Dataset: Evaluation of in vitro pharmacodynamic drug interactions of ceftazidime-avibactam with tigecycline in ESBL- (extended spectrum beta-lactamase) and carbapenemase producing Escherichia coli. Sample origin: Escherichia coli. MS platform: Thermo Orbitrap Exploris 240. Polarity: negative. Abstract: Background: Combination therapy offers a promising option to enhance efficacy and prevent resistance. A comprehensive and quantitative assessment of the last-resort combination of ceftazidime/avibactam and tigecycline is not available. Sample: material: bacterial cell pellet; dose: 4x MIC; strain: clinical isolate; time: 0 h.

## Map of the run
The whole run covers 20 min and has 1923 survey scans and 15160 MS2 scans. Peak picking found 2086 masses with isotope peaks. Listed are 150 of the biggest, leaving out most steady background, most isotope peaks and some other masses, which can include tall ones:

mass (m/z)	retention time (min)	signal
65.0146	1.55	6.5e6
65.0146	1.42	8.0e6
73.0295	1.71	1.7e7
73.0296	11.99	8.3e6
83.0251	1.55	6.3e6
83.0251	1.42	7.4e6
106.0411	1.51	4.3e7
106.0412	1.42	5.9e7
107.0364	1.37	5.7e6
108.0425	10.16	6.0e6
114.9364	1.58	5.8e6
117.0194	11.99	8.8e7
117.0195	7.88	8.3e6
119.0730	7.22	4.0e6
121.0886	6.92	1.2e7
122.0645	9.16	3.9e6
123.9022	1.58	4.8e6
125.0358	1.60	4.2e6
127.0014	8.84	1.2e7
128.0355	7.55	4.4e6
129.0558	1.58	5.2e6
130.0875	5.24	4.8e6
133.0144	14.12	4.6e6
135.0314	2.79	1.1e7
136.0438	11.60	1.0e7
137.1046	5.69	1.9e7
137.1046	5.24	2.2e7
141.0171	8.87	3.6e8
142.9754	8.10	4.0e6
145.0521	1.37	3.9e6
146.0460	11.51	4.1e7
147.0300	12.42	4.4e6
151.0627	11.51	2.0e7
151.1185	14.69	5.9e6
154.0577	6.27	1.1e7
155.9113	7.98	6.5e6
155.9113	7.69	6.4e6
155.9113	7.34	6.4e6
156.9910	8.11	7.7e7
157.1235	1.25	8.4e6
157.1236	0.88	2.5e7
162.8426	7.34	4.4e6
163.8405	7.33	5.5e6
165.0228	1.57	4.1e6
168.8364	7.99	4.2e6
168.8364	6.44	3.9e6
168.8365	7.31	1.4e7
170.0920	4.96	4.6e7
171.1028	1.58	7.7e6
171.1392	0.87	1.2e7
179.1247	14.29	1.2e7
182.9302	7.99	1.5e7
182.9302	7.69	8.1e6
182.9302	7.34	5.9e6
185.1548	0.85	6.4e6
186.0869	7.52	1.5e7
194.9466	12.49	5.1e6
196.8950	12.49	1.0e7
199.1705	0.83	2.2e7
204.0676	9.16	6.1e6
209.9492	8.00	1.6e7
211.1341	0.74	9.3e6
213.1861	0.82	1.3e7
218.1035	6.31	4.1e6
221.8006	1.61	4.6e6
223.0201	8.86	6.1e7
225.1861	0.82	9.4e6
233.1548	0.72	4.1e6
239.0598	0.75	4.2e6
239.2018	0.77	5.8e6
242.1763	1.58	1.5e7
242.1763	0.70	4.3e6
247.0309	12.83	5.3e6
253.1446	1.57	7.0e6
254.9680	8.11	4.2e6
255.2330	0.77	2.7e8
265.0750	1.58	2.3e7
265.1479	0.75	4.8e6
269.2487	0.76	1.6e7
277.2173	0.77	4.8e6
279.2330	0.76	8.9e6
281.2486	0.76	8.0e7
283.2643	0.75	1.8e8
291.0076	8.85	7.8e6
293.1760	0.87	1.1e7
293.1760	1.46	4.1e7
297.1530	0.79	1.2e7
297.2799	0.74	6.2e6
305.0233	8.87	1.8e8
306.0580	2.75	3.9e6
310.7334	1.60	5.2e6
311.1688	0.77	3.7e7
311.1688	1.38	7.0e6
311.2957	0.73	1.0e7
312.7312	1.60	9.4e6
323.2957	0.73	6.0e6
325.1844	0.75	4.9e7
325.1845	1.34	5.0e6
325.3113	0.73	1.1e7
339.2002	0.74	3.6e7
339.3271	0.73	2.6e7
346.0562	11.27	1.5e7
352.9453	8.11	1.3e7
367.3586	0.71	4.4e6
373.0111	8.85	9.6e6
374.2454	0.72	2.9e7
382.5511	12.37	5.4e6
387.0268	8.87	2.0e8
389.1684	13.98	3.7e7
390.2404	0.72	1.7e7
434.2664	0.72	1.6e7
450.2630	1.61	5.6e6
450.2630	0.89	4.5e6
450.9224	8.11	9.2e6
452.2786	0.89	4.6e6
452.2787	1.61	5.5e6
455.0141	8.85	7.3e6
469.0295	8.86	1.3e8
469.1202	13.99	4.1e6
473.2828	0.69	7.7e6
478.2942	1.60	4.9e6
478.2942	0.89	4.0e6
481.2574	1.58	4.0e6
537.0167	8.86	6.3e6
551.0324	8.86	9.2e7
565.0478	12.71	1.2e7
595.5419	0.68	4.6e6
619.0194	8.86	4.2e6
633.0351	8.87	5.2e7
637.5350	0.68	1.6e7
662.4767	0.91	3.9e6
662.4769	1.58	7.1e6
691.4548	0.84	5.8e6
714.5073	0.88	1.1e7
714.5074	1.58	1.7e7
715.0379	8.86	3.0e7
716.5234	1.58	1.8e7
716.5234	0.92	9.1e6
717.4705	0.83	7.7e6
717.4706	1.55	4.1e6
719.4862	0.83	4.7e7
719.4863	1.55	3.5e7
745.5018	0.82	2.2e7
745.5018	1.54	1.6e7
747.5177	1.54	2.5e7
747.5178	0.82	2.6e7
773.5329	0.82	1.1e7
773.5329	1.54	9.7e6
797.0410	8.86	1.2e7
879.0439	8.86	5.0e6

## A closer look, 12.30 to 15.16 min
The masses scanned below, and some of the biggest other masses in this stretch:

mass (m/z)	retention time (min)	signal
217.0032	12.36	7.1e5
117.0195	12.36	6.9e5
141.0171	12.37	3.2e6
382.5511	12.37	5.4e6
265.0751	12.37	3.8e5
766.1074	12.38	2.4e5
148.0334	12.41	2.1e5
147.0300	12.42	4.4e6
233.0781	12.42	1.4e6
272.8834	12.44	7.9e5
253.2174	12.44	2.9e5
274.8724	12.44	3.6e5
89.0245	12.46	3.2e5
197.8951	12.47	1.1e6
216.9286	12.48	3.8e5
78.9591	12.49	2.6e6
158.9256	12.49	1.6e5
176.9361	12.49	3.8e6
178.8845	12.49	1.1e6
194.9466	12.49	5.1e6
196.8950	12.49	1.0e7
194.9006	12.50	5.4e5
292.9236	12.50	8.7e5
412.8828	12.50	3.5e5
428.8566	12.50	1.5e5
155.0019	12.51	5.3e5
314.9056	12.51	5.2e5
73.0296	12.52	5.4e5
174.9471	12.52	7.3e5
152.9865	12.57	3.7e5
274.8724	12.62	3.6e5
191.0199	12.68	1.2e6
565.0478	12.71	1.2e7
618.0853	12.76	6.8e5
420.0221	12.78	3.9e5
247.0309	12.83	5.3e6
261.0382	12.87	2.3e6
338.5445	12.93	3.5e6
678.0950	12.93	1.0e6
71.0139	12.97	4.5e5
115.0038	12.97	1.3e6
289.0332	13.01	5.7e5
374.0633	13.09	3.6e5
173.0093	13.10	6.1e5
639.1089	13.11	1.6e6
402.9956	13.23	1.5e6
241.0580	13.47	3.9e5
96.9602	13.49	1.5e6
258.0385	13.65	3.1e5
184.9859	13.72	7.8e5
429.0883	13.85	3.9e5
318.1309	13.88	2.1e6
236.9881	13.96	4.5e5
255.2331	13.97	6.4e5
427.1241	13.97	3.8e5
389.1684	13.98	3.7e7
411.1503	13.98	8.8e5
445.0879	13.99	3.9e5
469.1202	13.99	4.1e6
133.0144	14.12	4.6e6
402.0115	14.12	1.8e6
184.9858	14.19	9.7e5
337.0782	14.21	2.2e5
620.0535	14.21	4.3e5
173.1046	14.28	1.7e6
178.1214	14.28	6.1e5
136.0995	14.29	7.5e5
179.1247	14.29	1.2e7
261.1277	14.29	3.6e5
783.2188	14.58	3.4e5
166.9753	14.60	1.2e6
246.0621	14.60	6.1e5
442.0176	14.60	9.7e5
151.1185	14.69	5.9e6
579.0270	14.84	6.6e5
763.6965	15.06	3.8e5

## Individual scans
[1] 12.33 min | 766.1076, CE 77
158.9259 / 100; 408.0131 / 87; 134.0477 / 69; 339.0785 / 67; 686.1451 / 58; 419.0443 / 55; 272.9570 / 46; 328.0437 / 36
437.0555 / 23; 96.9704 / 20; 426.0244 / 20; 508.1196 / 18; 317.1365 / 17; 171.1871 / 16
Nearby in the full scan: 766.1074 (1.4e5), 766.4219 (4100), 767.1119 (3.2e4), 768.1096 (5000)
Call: Likely Coenzyme a, CC(C)(COP(=O)(O)OP(=O)(O)OCC1OC(n2cnc3c(N)ncnc32)C(O)C1OP(=O)(O)O)C(O)C(=O)NCCC(=O)NCCS (C21H36N7O16P3S, [M-H]-). Likely class: Purine nucleotides.
Annotated peaks: 96.9704 = H2O4P- dihydrogen phosphate; 134.0477 = C5H4N5- deprotonated adenine; 171.1871 = C10H23N2-
Candidates for C21H36N7O16P3S [M-H]-, with the chance of each: Coenzyme a, CC(C)(COP(=O)(O)OP(=O)(O)OCC1OC(n2cnc3c(N)ncnc32)C(O)C1OP(=O)(O)O)C(O)C(=O)NCCC(=O)NCCS 0.75; something else 0.25

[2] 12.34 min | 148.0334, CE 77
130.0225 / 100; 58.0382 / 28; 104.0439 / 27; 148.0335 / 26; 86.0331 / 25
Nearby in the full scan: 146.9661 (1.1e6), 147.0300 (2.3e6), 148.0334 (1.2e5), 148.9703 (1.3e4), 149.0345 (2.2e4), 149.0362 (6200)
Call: Ion formula C5H7O5-; adduct and structure open. The selected precursor is its M+1 isotope peak.

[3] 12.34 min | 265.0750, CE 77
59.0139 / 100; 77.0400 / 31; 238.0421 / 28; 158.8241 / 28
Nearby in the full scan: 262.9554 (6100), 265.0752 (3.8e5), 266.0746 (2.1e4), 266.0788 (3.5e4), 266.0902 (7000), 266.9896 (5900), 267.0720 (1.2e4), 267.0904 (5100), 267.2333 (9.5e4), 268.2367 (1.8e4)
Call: Ion formula probably C10H17O6S-. This scan alone may not settle the call.
Annotated peaks: 59.0139 = C2H3O2-; 77.0400 = C6H5-

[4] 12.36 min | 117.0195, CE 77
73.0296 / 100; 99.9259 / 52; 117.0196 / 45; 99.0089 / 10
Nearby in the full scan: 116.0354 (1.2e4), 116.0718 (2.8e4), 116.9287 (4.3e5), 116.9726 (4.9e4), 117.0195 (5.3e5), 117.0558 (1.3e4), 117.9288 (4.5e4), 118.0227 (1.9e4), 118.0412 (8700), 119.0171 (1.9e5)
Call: Tentatively Succinic acid, O=C(O)CCC(=O)O (C4H6O4, [M-H]-).
Annotated peaks: 73.0296 = C3H5O2- (CO2 lost); 99.0089 = C4H3O3- (H2O lost); 117.0196 = C4H5O4- precursor
Candidates for C4H6O4 [M-H]-, with the chance of each: Succinic acid, O=C(O)CCC(=O)O 0.60; something else 0.40

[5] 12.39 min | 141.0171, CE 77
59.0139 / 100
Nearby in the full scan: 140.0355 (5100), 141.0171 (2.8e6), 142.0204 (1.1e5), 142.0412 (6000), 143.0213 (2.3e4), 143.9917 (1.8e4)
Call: Ion formula probably C4H6NaO4-. Another ion of the same compound would help confirm this.
Annotated peaks: 59.0139 = C2H3O2- (C2H3NaO2 lost)

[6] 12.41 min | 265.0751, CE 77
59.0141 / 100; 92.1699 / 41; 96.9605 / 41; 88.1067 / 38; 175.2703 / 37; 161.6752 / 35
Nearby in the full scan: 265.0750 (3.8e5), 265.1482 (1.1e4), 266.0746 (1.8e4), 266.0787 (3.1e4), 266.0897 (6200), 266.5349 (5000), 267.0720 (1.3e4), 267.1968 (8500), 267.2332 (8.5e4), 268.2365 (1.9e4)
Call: Ion formula probably C10H17O6S-. This scan alone may not settle the call. Much of the strong signal is not assigned to this ion.

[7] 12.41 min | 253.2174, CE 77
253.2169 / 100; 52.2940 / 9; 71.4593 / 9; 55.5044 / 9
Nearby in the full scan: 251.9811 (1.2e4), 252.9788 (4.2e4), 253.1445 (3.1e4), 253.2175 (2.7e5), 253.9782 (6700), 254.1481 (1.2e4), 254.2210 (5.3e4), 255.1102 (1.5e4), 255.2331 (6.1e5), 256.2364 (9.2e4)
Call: Ion formula C16H29O2-; adduct and structure open. This scan alone may not settle the call.

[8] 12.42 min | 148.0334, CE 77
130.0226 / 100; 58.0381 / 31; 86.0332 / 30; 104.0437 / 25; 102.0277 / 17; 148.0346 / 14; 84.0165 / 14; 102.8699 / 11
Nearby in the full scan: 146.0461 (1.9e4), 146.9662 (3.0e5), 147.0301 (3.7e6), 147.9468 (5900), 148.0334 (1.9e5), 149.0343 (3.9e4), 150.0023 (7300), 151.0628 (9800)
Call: Ion formula C5H7O5-; adduct and structure open. The selected precursor is its M+1 isotope peak.

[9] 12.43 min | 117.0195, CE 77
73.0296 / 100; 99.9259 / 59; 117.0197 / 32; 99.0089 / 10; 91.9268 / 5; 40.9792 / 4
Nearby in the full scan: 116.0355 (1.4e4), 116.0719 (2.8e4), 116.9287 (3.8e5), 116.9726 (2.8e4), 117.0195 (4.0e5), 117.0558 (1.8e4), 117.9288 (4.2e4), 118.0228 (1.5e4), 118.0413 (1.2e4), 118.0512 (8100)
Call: Tentatively Succinic acid, O=C(O)CCC(=O)O (C4H6O4, [M-H]-). The spectrum may be mixed.
Annotated peaks: 73.0296 = C3H5O2- (CO2 lost); 99.0089 = C4H3O3- (H2O lost); 117.0197 = C4H5O4- precursor
Candidates for C4H6O4 [M-H]-, with the chance of each: Succinic acid, O=C(O)CCC(=O)O 0.60; something else 0.40

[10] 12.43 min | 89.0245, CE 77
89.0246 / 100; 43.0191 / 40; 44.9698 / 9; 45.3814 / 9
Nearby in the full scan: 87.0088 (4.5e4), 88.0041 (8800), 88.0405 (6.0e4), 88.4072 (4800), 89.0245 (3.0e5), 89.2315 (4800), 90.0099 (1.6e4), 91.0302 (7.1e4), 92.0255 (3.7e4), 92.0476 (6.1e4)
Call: Ion formula C3H5O3-; adduct and structure open. This scan alone may not settle the call.
Annotated peaks: 43.0191 = C2H3O- (CH2O2 lost); 89.0246 = C3H5O3- precursor

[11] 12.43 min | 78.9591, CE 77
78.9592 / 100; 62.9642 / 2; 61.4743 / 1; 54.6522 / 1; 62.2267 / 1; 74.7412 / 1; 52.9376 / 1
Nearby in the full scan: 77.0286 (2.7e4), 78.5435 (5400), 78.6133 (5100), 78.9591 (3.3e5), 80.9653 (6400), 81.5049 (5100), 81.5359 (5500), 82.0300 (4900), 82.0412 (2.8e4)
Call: Ion formula probably CClO2-. This scan alone may not settle the call.

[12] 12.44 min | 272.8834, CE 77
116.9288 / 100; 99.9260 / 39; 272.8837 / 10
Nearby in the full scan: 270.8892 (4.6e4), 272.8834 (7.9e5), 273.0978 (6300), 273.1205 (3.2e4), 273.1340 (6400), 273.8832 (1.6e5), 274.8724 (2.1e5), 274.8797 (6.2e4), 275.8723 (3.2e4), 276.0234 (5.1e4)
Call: Likely inorganic or metal-containing ion. This scan alone may not settle the call.

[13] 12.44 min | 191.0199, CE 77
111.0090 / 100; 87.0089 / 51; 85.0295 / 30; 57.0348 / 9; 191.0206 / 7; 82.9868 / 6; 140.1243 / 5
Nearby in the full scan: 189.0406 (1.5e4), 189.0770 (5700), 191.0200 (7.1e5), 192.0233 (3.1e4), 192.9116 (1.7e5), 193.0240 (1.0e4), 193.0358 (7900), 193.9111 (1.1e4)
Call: Tentatively Citric acid, O=C(O)CC(O)(CC(=O)O)C(=O)O (C6H8O7, [M-H]-). Likely class: Carboxylic acids and derivatives.
Annotated peaks: 57.0348 = C3H5O-; 85.0295 = C4H5O2-; 87.0089 = C3H3O3-; 111.0090 = C5H3O3- (CH4O4 lost); 191.0206 = C6H7O7- precursor
Candidates for C6H8O7 [M-H]-, with the chance of each: Citric acid, O=C(O)CC(O)(CC(=O)O)C(=O)O 0.51; something else 0.49

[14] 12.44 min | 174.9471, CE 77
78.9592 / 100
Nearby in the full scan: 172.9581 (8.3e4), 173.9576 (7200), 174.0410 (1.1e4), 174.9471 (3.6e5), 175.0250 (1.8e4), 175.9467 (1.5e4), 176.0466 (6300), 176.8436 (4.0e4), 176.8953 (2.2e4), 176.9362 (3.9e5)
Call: Likely inorganic or metal-containing ion. This scan alone may not settle the call.

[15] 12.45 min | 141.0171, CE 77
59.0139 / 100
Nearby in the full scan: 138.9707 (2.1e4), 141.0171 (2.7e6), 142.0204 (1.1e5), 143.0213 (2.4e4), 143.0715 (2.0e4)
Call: Ion formula probably C4H6NaO4-. Another ion of the same compound would help confirm this.
Annotated peaks: 59.0139 = C2H3O2- (C2H3NaO2 lost)

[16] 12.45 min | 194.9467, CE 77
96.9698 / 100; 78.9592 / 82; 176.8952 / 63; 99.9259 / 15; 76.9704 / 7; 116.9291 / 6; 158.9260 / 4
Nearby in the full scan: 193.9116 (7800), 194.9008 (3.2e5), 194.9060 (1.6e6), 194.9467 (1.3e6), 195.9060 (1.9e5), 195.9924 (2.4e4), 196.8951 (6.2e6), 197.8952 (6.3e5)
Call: Likely inorganic or metal-containing ion. The spectrum may be mixed.

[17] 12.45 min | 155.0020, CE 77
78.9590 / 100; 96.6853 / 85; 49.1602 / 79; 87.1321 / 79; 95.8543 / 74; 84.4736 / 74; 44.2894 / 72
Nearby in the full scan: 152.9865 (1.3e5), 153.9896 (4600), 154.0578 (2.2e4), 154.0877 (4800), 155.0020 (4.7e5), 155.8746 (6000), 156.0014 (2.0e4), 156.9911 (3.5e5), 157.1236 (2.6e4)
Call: Ion formula probably C3H7O5S-. This scan alone may not settle the call. Much of the strong signal is not assigned to this ion.

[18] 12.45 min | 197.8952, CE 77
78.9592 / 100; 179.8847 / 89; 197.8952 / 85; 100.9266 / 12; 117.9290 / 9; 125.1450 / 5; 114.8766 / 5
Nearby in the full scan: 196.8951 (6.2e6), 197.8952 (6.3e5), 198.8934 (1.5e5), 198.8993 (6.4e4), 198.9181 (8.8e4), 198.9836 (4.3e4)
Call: Likely inorganic or metal-containing ion.

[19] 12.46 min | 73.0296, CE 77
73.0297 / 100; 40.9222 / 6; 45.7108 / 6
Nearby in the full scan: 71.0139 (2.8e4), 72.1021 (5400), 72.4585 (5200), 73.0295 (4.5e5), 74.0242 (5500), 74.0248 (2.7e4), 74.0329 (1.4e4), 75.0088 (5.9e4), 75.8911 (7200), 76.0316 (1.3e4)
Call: Ion formula probably C3H5O2-. This scan alone may not settle the call.

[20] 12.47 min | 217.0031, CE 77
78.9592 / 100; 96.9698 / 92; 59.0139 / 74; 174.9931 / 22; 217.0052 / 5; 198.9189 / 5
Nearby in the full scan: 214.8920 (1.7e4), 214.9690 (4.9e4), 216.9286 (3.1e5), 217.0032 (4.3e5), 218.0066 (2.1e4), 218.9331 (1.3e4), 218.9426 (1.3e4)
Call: Likely inorganic or metal-containing ion. This scan alone may not settle the call.

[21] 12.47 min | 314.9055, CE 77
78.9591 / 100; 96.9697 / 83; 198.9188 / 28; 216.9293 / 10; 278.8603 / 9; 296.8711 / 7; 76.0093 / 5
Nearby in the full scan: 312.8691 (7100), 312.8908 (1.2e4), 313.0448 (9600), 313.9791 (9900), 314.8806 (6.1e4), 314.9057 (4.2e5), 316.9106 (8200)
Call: Likely inorganic or metal-containing ion.

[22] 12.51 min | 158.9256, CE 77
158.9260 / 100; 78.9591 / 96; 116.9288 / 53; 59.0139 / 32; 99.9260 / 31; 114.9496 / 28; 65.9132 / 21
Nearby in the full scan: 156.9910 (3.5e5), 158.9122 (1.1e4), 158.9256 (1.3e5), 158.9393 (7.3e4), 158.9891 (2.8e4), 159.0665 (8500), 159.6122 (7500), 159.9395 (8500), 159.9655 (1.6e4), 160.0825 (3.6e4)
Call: Likely inorganic or metal-containing ion.

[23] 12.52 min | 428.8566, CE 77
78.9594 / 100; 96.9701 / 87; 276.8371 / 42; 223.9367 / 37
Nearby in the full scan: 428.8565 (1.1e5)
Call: Likely inorganic or metal-containing ion.

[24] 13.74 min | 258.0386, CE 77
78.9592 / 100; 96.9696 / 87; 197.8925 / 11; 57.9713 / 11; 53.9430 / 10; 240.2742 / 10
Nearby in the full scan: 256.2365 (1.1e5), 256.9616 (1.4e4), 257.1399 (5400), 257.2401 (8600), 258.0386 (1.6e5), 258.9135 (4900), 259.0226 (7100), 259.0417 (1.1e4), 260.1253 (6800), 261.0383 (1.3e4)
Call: C6H13NO8P-; most likely C6H14NO8P as [M-H]-. No structure assigned.
Annotated peaks: 78.9592 = O3P-; 96.9696 = H2O4P-
Candidates for C6H14NO8P [M-H]-, with the chance of each: Glucosamine-1P, NC1C(OP(=O)(O)O)OC(CO)C(O)C1O 0.16; Glucosamine 6-phosphate, NC1C(O)OC(COP(=O)(O)O)C(O)C1O 0.08; glycero-3-phosphoserine, NC(COP(=O)(O)OCC(O)CO)C(=O)O 0.05; something else 0.71

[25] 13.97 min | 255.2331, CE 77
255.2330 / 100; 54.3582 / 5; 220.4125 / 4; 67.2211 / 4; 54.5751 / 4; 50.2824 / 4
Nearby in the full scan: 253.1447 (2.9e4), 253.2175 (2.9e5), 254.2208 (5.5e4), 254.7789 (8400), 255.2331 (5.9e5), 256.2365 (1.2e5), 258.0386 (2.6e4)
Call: Ion formula C16H31O2-; adduct and structure open. This scan alone may not settle the call.

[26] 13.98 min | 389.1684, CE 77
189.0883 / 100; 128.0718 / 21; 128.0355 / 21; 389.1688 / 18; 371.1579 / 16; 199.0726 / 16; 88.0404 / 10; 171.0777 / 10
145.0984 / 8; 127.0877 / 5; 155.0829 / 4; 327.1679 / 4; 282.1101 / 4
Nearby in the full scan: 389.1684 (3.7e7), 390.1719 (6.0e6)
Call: Likely alanyl-gamma-glutamyl-meso-diaminopimelic acid, CC(N)C(=O)NC(CCC(=O)NC(CCCC(N)C(=O)O)C(=O)O)C(=O)O or a close isomer (C15H26N4O8, [M-H]-).
Annotated peaks: 88.0404 = C3H6NO2-; 127.0877 = C6H11N2O-; 128.0355 = C5H6NO3-; 128.0718 = C6H10NO2-; 145.0984 = C6H13N2O2-; 155.0829 = C7H11N2O2-; 171.0777 = C7H11N2O3-; 189.0883 = C7H13N2O4-; 199.0726 = C8H11N2O4-; 282.1101 = C12H16N3O5-; 327.1679 = C14H23N4O5- (CH2O3 lost); 371.1579 = C15H23N4O7- (H2O lost); 389.1688 = C15H25N4O8- precursor

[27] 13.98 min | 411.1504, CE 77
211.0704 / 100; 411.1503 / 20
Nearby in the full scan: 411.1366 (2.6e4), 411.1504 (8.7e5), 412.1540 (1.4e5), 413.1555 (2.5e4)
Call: Appears at about the same time as scan 26, and together they fit one molecule, C15H26N4O8, as [M-H]- there and [M+Na-2H]- here. Likely alanyl-gamma-glutamyl-meso-diaminopimelic acid, CC(N)C(=O)NC(CCC(=O)NC(CCCC(N)C(=O)O)C(=O)O)C(=O)O or a close isomer (C15H26N4O8, [M+Na-2H]-). Another ion of the same compound would help confirm this.
Annotated peaks: 211.0704 = C7H12N2NaO4-; 411.1503 = C15H24N4NaO8- precursor

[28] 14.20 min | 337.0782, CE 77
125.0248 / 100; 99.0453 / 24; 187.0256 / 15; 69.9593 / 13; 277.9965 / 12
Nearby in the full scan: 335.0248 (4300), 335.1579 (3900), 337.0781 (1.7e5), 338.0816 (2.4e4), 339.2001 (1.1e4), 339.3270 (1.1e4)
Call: C12H17O11-; most likely C12H18O11 as [M-H]-. No structure assigned.
Annotated peaks: 99.0453 = C5H7O2-; 125.0248 = C6H5O3-; 187.0256 = C7H7O6-
Candidates for C12H18O11 [M-H]-, with the chance of each: O=C(O)CC(CC(=O)O)(CC(=O)O)OC1OCC(O)C(O)C1O (in silico) 0.15; something else 0.85

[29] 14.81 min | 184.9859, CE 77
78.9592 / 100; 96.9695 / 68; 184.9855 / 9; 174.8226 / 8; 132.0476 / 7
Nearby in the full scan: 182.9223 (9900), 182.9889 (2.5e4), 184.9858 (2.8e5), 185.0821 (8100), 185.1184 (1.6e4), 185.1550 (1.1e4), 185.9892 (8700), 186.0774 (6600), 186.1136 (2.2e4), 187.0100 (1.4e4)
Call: Tentatively 3-phosphoglyceric acid, O=C(O)C(O)COP(=O)(O)O or a related isomer (C3H7O7P, [M-H]-).
Annotated peaks: 78.9592 = O3P-; 96.9695 = H2O4P- (C3H4O3 lost); 184.9855 = C3H6O7P- precursor
Candidates for C3H7O7P [M-H]-, with the chance of each: 3-phosphoglyceric acid, O=C(O)C(O)COP(=O)(O)O 0.41; 2-phosphoglyceric acid, O=C(O)C(CO)OP(=O)(O)O 0.14; something else 0.45

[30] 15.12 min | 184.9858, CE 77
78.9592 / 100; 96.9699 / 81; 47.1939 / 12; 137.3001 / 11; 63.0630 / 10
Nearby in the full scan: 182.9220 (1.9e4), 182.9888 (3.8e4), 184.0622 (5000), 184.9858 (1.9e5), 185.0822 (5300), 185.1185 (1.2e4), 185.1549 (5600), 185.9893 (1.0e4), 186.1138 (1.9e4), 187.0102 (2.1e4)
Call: Tentatively 3-phosphoglyceric acid, O=C(O)C(O)COP(=O)(O)O or a related isomer (C3H7O7P, [M-H]-).
Annotated peaks: 78.9592 = O3P-; 96.9699 = H2O4P- (C3H4O3 lost)
Candidates for C3H7O7P [M-H]-, with the chance of each: 3-phosphoglyceric acid, O=C(O)C(O)COP(=O)(O)O 0.41; 2-phosphoglyceric acid, O=C(O)C(CO)OP(=O)(O)O 0.27; (3-hydroperoxy-2-oxopropyl) dihydrogen phosphate, O=C(COO)COP(=O)(O)O 0.06; something else 0.26

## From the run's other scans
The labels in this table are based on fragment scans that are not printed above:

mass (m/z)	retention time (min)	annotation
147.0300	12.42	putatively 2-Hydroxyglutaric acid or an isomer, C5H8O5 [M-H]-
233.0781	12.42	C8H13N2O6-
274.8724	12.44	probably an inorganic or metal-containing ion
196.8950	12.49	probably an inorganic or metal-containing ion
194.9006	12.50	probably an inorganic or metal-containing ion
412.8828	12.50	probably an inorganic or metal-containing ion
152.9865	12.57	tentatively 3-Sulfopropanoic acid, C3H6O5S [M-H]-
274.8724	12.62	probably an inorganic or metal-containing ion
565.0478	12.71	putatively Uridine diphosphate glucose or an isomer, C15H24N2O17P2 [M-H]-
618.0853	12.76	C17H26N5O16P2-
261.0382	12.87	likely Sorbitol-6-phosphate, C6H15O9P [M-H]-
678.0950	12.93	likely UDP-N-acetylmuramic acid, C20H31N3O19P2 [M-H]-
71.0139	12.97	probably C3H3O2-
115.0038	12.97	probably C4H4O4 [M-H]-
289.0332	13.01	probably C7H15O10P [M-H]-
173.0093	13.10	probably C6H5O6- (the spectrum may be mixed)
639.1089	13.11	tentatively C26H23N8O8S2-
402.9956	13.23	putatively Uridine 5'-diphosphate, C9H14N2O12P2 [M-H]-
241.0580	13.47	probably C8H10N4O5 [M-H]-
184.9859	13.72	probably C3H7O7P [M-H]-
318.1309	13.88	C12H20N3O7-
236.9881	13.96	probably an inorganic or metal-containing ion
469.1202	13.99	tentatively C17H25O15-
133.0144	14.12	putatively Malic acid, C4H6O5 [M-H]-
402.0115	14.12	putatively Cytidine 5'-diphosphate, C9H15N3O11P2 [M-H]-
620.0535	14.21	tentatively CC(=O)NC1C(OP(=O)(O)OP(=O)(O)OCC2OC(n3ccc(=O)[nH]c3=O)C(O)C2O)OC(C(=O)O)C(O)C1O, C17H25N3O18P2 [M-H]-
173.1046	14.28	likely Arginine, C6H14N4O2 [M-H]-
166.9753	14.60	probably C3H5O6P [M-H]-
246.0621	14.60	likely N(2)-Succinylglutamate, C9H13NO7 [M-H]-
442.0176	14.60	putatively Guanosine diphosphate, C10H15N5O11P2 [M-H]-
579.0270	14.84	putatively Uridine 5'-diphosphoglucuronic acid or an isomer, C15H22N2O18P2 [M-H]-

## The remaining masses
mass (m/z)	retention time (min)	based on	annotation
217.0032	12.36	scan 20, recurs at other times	probably an inorganic or metal-containing ion (perhaps background, or a peak's tail)
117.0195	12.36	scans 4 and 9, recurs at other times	tentatively Succinic acid, C4H6O4 [M-H]- (perhaps background, or a peak's tail)
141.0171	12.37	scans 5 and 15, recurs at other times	tentatively C4H6NaO4- (perhaps background, or a peak's tail)
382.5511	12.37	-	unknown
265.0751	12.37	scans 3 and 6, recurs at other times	tentatively C10H17O6S- (perhaps background, or a peak's tail)
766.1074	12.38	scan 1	likely Coenzyme a, C21H36N7O16P3S [M-H]-
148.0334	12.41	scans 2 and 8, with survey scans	probably an isotope peak of 147.0300
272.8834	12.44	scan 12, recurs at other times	probably an inorganic or metal-containing ion (perhaps background, or a peak's tail)
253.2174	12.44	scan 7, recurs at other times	probably C16H29O2- (perhaps background, or a peak's tail)
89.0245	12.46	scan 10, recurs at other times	probably C3H5O3- (perhaps background, or a peak's tail)
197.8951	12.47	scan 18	probably an inorganic or metal-containing ion
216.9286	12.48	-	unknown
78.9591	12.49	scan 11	tentatively CClO2-
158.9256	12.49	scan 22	probably an inorganic or metal-containing ion
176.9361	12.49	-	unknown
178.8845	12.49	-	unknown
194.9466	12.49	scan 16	probably an inorganic or metal-containing ion
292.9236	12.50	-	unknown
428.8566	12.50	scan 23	probably an inorganic or metal-containing ion
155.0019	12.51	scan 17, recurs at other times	tentatively C3H7O5S- (the spectrum may be mixed) (perhaps background, or a peak's tail)
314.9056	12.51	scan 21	probably an inorganic or metal-containing ion
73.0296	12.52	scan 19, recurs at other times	tentatively C3H5O2- (perhaps background, or a peak's tail)
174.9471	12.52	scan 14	probably an inorganic or metal-containing ion
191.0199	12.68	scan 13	tentatively Citric acid, C6H8O7 [M-H]-
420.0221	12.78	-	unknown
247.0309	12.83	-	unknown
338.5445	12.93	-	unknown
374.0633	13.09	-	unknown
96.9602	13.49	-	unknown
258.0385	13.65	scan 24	probably C6H14NO8P [M-H]-
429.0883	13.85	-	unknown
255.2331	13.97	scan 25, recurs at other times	probably C16H31O2- (perhaps background, or a peak's tail)
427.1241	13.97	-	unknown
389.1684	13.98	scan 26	likely alanyl-gamma-glutamyl-meso-diaminopimelic acid or an isomer, C15H26N4O8 [M-H]-
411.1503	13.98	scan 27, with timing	probably [M+Na-2H]- of the molecule that gives 389.1684 (C15H26N4O8)
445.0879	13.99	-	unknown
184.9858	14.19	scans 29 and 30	tentatively 3-phosphoglyceric acid or an isomer, C3H7O7P [M-H]-
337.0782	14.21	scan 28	probably C12H18O11 [M-H]-
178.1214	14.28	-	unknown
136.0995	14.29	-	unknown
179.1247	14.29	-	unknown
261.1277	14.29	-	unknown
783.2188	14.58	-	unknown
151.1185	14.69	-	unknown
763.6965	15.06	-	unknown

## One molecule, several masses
- At 13.98 min, 2 masses probably come from one molecule, likely alanyl-gamma-glutamyl-meso-diaminopimelic acid or an isomer (C15H26N4O8): 389.1684 [M-H]- and 411.1503 [M+Na-2H]-.